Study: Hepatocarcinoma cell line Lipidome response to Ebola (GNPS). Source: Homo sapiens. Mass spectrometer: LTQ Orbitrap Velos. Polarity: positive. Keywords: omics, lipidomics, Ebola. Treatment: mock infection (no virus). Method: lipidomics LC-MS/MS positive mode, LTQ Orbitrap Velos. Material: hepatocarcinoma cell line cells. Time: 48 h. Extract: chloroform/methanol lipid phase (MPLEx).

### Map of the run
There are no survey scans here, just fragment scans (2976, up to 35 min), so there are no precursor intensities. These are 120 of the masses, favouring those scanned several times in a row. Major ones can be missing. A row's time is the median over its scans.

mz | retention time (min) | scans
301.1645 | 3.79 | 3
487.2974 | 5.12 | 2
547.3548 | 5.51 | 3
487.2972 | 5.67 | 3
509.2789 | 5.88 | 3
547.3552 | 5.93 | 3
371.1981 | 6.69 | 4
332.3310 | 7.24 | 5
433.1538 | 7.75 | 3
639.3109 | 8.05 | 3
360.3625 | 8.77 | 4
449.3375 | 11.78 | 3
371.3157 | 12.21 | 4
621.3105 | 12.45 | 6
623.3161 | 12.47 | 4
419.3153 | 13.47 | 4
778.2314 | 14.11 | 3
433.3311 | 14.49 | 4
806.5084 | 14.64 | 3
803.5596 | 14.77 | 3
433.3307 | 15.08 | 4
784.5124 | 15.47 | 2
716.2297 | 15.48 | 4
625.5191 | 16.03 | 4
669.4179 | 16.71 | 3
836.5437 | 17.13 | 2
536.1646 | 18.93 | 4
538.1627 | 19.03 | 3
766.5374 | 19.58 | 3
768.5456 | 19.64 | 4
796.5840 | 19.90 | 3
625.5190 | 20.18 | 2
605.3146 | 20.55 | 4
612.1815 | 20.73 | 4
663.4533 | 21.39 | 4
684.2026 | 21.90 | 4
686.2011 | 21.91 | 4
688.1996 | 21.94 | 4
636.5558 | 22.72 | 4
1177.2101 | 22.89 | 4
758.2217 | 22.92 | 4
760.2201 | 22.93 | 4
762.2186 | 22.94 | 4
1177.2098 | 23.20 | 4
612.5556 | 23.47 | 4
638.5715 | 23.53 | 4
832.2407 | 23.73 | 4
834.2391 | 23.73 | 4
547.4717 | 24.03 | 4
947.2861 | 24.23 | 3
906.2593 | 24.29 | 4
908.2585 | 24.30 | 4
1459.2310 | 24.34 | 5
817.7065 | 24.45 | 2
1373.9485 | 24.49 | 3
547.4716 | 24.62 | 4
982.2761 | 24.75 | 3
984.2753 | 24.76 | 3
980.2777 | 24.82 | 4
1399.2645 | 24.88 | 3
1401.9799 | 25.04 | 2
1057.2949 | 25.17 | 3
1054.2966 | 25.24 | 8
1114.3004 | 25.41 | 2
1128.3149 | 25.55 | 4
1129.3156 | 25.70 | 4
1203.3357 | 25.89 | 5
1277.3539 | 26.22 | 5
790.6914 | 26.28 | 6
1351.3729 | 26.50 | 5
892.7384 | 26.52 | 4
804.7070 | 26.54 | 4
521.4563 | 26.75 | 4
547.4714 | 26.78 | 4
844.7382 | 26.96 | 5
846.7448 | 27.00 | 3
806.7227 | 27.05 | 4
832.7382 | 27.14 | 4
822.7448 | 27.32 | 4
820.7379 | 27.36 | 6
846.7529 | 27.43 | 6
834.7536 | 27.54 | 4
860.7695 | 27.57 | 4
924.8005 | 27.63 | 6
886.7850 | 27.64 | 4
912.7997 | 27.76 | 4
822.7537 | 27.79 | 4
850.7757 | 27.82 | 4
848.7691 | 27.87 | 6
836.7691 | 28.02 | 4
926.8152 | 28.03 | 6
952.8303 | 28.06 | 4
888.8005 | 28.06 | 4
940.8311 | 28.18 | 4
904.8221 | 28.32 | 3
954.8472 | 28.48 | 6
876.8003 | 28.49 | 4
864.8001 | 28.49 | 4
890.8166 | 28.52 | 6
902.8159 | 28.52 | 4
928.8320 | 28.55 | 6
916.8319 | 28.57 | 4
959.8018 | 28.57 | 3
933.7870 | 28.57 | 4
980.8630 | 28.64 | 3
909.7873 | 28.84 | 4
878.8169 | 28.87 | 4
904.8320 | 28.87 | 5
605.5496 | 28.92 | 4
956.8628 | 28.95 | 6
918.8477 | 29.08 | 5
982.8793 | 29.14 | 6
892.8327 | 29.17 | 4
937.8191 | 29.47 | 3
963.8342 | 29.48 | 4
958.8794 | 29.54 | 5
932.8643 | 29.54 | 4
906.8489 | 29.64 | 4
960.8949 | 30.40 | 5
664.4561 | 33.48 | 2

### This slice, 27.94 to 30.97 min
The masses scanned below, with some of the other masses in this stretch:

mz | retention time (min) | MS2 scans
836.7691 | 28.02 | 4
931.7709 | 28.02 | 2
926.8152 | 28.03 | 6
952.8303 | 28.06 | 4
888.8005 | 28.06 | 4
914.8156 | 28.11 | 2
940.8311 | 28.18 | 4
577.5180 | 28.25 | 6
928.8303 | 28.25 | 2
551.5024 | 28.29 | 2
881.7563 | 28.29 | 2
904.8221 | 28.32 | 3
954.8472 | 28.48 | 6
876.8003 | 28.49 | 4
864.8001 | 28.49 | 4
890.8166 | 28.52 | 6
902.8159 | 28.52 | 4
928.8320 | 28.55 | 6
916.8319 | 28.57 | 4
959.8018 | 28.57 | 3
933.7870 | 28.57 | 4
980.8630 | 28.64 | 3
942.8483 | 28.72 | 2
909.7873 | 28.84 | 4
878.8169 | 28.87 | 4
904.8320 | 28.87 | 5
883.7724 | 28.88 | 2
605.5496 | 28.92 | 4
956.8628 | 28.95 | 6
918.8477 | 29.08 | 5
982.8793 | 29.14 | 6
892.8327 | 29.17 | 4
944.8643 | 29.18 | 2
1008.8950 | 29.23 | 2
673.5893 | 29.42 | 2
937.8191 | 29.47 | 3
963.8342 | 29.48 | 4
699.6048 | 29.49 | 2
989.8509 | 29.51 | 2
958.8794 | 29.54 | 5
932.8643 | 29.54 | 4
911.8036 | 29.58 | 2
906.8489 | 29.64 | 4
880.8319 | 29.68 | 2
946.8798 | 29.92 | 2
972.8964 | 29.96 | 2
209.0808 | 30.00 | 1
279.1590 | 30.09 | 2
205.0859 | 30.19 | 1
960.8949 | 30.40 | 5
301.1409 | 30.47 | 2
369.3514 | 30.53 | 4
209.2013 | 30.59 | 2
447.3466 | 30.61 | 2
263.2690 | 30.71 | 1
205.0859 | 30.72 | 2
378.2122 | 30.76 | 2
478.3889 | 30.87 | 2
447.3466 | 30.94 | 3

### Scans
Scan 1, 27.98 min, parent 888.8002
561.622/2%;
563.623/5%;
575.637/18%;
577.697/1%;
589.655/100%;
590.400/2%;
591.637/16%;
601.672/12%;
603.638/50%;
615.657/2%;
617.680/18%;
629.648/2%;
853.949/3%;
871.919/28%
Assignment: Ion formula C56H106NO6+; adduct and structure open. This scan alone may not settle the call.

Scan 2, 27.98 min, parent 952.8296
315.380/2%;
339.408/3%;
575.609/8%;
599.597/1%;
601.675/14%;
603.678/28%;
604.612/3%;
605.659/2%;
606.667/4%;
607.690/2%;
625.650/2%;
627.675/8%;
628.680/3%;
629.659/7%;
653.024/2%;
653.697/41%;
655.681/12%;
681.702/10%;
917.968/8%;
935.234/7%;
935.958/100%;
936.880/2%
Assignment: Best ion formula, uncertain: C61H110NO6+. Some main peaks are unassigned, so the spectrum may be mixed.

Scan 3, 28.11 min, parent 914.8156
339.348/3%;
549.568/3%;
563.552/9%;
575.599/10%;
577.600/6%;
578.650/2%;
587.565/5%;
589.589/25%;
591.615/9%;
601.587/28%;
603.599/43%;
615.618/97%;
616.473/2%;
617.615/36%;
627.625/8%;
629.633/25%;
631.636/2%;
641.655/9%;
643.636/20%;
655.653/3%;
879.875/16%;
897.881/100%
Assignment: Best ion formula, uncertain: C58H108NO6+.

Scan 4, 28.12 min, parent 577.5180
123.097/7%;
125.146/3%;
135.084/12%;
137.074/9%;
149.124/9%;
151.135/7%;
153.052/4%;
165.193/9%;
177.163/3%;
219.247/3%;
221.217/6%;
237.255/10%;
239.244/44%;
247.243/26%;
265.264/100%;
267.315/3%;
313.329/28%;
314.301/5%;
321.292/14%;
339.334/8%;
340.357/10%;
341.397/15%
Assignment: Best ion formula, uncertain: C37H69O4+. Some main peaks are unassigned, so the spectrum may be mixed.

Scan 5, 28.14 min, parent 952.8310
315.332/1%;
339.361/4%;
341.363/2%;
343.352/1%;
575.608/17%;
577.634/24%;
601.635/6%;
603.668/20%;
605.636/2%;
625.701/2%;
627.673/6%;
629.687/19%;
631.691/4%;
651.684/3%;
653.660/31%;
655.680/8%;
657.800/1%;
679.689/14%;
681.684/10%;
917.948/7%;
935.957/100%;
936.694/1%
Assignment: Ion formula C61H110NO6+; adduct and structure open. This scan alone may not settle the call.

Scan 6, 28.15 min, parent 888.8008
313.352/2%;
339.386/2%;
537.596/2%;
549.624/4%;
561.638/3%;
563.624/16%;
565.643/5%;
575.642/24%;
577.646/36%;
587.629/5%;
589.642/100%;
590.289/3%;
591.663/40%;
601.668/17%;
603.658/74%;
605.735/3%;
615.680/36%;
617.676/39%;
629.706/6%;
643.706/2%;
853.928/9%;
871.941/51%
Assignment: Best ion formula, uncertain: C56H106NO6+.

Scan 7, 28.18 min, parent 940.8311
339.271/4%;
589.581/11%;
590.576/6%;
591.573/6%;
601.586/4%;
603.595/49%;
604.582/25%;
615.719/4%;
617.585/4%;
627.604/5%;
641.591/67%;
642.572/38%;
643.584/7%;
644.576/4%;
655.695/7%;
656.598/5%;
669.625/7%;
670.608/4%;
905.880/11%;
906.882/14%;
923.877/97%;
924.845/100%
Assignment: Best ion formula, uncertain: C60H110NO6+.

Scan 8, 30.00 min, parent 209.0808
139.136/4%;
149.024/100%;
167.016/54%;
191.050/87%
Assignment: Best ion formula, uncertain: C11H13O4+. This scan alone may not settle the call. Some main peaks are unassigned, so the spectrum may be mixed.

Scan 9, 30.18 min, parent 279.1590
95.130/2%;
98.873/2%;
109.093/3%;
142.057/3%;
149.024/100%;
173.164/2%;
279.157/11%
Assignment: Likely formula C16H22O4 ([M+H]+, ion C16H23O4+).
Peak assignments: 149.024 C8H5O3+; 279.157 C16H23O4+ (precursor)
Ranked candidates for C16H22O4 [M+H]+: Dibutyl phthalate, CCCCOC(=O)c1ccccc1C(=O)OCCCC 0.29; Diisobutyl phthalate, CC(C)COC(=O)c1ccccc1C(=O)OCC(C)C 0.08; Octyl hydrogen phthalate, CCCCCCCCOC(=O)c1ccccc1C(=O)O 0.07; 2-Methyl butyl propyl phthalate, CCCOC(=O)c1ccccc1C(=O)OCC(C)CC 0.03; other 0.53

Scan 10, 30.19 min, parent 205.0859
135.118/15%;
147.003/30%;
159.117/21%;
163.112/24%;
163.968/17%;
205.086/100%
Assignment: Best ion formula, uncertain: C12H13O3+. This scan alone may not settle the call.

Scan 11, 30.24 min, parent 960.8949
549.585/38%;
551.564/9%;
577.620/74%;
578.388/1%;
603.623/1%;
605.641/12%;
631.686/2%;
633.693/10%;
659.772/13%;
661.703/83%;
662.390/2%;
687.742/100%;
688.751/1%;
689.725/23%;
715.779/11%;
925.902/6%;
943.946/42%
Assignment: Best ion formula, uncertain: C61H118NO6+.

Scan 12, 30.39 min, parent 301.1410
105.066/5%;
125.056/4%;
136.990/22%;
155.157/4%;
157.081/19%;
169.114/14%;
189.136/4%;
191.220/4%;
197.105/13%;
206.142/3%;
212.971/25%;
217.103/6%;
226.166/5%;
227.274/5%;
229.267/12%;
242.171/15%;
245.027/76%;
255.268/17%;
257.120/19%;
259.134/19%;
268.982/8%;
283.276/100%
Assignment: Ion formula C16H22NaO4+; adduct and structure open. This ion alone may not settle the call. Some main peaks are unassigned, so the spectrum may be mixed.

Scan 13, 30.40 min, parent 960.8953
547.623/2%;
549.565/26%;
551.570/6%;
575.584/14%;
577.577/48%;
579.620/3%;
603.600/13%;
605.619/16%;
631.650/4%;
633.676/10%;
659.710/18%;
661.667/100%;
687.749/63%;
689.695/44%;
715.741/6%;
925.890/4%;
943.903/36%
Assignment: Best ion formula, uncertain: C61H118NO6+.

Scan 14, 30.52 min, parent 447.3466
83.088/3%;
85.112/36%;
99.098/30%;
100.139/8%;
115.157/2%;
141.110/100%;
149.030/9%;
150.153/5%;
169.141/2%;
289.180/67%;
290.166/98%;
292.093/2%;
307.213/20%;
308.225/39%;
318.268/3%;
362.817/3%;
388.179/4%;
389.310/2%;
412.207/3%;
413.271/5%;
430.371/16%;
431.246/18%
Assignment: Best ion formula, uncertain: C28H47O4+. Some main peaks are unassigned, so the spectrum may be mixed.

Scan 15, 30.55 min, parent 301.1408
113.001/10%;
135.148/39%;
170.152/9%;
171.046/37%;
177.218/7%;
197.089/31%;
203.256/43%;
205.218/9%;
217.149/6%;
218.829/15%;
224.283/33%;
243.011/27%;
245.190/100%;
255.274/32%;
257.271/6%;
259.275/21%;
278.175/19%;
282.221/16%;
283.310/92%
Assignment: Best ion formula, uncertain: C16H22NaO4+. This scan alone may not settle the call. Some main peaks are unassigned, so the spectrum may be mixed.

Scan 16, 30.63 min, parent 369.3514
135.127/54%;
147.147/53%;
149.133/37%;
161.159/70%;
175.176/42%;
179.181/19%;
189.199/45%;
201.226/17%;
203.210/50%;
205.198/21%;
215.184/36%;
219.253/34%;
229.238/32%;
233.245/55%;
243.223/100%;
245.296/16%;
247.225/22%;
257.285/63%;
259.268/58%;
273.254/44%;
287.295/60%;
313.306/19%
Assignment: Best ion formula, uncertain: C27H45+. This scan alone may not settle the call. Some main peaks are unassigned, so the spectrum may be mixed.

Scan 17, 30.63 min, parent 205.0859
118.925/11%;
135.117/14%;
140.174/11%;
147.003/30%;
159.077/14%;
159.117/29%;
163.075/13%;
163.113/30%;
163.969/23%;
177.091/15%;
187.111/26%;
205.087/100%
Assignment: Best ion formula, uncertain: C12H13O3+. This spectrum alone may not be enough to confirm it.

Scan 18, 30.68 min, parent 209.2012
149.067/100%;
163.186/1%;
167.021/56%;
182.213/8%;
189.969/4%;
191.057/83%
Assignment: Reads as siloxane background ion. This scan alone may not settle the call.

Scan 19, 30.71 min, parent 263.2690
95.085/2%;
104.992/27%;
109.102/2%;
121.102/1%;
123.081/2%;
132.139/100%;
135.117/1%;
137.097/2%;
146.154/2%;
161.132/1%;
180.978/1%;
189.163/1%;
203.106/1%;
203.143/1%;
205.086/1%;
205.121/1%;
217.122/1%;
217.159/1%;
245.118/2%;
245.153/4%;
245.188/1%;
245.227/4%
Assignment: Best ion formula, uncertain: C14H35N2O2+.
Peak assignments: 132.139 C7H18NO+

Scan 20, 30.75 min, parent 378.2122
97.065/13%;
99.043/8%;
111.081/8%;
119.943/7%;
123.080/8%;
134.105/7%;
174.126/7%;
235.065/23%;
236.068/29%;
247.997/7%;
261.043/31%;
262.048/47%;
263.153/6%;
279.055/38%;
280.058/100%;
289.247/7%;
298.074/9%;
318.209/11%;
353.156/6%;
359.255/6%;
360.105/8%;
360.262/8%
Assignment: Best ion formula, uncertain: C17H32NO8+. This spectrum alone may not be enough to confirm it.

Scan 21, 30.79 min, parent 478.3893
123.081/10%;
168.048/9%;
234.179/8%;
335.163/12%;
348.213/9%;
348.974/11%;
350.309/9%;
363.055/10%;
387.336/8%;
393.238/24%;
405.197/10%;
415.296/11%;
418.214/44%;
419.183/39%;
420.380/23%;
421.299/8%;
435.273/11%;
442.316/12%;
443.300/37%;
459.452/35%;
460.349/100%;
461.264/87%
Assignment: Best ion formula, uncertain: C29H52NO4+. This scan alone may not settle the call. Some main peaks are unassigned, so the spectrum may be mixed.

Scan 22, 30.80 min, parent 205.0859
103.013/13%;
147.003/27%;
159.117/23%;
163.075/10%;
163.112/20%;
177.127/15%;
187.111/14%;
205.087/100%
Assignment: Best ion formula, uncertain: C12H13O3+. This scan alone may not settle the call.

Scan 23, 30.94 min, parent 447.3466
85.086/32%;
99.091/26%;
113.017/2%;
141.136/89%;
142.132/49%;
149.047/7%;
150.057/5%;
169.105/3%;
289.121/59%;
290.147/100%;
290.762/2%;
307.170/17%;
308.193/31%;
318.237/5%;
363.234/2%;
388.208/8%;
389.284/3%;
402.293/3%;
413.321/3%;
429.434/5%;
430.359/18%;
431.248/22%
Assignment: Ion formula C28H47O4+; adduct and structure open. This scan alone may not settle the call. Some main peaks are unassigned, so the spectrum may be mixed.

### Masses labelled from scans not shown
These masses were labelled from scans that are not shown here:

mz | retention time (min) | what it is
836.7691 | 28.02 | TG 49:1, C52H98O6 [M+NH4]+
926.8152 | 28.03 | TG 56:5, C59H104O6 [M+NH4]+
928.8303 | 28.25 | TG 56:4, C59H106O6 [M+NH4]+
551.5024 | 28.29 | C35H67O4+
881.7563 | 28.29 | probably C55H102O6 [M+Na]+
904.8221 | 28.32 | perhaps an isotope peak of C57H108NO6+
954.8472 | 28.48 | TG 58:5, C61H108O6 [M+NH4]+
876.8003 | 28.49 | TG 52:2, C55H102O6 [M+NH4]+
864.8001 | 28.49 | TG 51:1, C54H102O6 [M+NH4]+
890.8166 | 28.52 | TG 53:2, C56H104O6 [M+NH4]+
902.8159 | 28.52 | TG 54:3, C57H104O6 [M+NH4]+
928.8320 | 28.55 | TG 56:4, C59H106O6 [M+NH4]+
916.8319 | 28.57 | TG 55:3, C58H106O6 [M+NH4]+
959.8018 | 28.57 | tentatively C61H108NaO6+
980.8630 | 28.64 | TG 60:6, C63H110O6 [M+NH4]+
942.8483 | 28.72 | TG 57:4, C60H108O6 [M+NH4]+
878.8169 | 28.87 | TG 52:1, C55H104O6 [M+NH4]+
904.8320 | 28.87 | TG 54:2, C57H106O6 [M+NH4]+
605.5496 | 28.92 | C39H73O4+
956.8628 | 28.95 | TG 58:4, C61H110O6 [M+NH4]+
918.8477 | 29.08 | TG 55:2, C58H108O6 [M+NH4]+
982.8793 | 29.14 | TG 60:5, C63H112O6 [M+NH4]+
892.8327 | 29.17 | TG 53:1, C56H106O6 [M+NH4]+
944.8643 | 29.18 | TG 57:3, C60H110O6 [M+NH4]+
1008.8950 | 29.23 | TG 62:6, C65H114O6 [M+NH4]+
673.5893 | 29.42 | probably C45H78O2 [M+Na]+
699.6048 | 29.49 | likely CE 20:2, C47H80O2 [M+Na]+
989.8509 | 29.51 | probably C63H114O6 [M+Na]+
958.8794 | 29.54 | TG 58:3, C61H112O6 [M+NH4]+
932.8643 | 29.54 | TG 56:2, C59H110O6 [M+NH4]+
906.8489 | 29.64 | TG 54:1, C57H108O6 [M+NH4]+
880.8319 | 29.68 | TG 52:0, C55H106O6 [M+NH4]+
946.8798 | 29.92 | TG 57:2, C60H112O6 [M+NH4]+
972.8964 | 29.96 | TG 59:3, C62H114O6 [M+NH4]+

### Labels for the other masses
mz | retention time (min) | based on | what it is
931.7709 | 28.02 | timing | probably [M+Na]+ of the molecule that gives 926.8152 (TG 56:5)
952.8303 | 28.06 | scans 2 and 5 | tentatively C61H110NO6+ (the spectrum may be mixed)
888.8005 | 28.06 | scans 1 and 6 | probably C56H106NO6+
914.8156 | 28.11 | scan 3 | tentatively C58H108NO6+
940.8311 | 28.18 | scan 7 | tentatively C60H110NO6+
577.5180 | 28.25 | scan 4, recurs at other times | tentatively C37H69O4+ (the spectrum may be mixed) (perhaps background, or a peak's tail)
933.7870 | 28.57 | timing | probably [M+Na]+ of the molecule that gives 928.8320 (TG 56:4)
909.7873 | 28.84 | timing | probably [M+Na]+ of the molecule that gives 904.8320 (TG 54:2)
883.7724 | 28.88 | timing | probably [M+Na]+ of the molecule that gives 878.8169 (TG 52:1)
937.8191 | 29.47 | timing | probably [M+Na]+ of the molecule that gives 932.8643 (TG 56:2)
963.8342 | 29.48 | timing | probably [M+Na]+ of the molecule that gives 958.8794 (TG 58:3)
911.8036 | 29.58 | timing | probably [M+Na]+ of the molecule that gives 906.8489 (TG 54:1)
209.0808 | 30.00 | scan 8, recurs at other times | tentatively C11H13O4+ (the spectrum may be mixed) (perhaps background, or a peak's tail)
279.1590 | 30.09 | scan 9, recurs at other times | probably C16H22O4 [M+H]+ (perhaps background, or a peak's tail)
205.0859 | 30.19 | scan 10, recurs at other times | tentatively C12H13O3+ (perhaps background, or a peak's tail)
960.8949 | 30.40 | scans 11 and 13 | tentatively C61H118NO6+
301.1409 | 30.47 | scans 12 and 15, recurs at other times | probably C16H22NaO4+ (the spectrum may be mixed) (perhaps background, or a peak's tail)
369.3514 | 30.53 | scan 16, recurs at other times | tentatively C27H45+ (the spectrum may be mixed) (perhaps background, or a peak's tail)
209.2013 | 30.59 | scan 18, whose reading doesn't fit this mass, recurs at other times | unassigned (perhaps background, or a peak's tail)
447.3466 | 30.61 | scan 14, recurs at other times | tentatively C28H47O4+ (the spectrum may be mixed) (perhaps background, or a peak's tail)
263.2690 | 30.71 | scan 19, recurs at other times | tentatively C14H35N2O2+ (perhaps background, or a peak's tail)
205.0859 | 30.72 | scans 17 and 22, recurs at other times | tentatively C12H13O3+ (perhaps background, or a peak's tail)
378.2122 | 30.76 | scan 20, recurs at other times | tentatively C17H32NO8+ (perhaps background, or a peak's tail)
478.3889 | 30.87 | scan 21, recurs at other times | tentatively C29H52NO4+ (the spectrum may be mixed) (perhaps background, or a peak's tail)
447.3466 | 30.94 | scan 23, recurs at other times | probably C28H47O4+ (the spectrum may be mixed) (perhaps background, or a peak's tail)

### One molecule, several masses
- At 28.03 min, 2 masses probably come from one molecule, TG 56:5 (C59H104O6): 926.8152 [M+NH4]+ and 931.7709 [M+Na]+.
- At 28.55 min, 2 masses probably come from one molecule, TG 56:4 (C59H106O6): 928.8320 [M+NH4]+ and 933.7870 [M+Na]+.
- At 28.87 min, 2 masses probably come from one molecule, TG 52:1 (C55H104O6): 878.8169 [M+NH4]+ and 883.7724 [M+Na]+.
- At 28.87 min, 2 masses probably come from one molecule, TG 54:2 (C57H106O6): 904.8320 [M+NH4]+ and 909.7873 [M+Na]+.
- At 29.54 min, 2 masses probably come from one molecule, TG 58:3 (C61H112O6): 958.8794 [M+NH4]+ and 963.8342 [M+Na]+.
- At 29.54 min, 2 masses probably come from one molecule, TG 56:2 (C59H110O6): 932.8643 [M+NH4]+ and 937.8191 [M+Na]+.
- At 29.64 min, 2 masses probably come from one molecule, TG 54:1 (C57H108O6): 906.8489 [M+NH4]+ and 911.8036 [M+Na]+.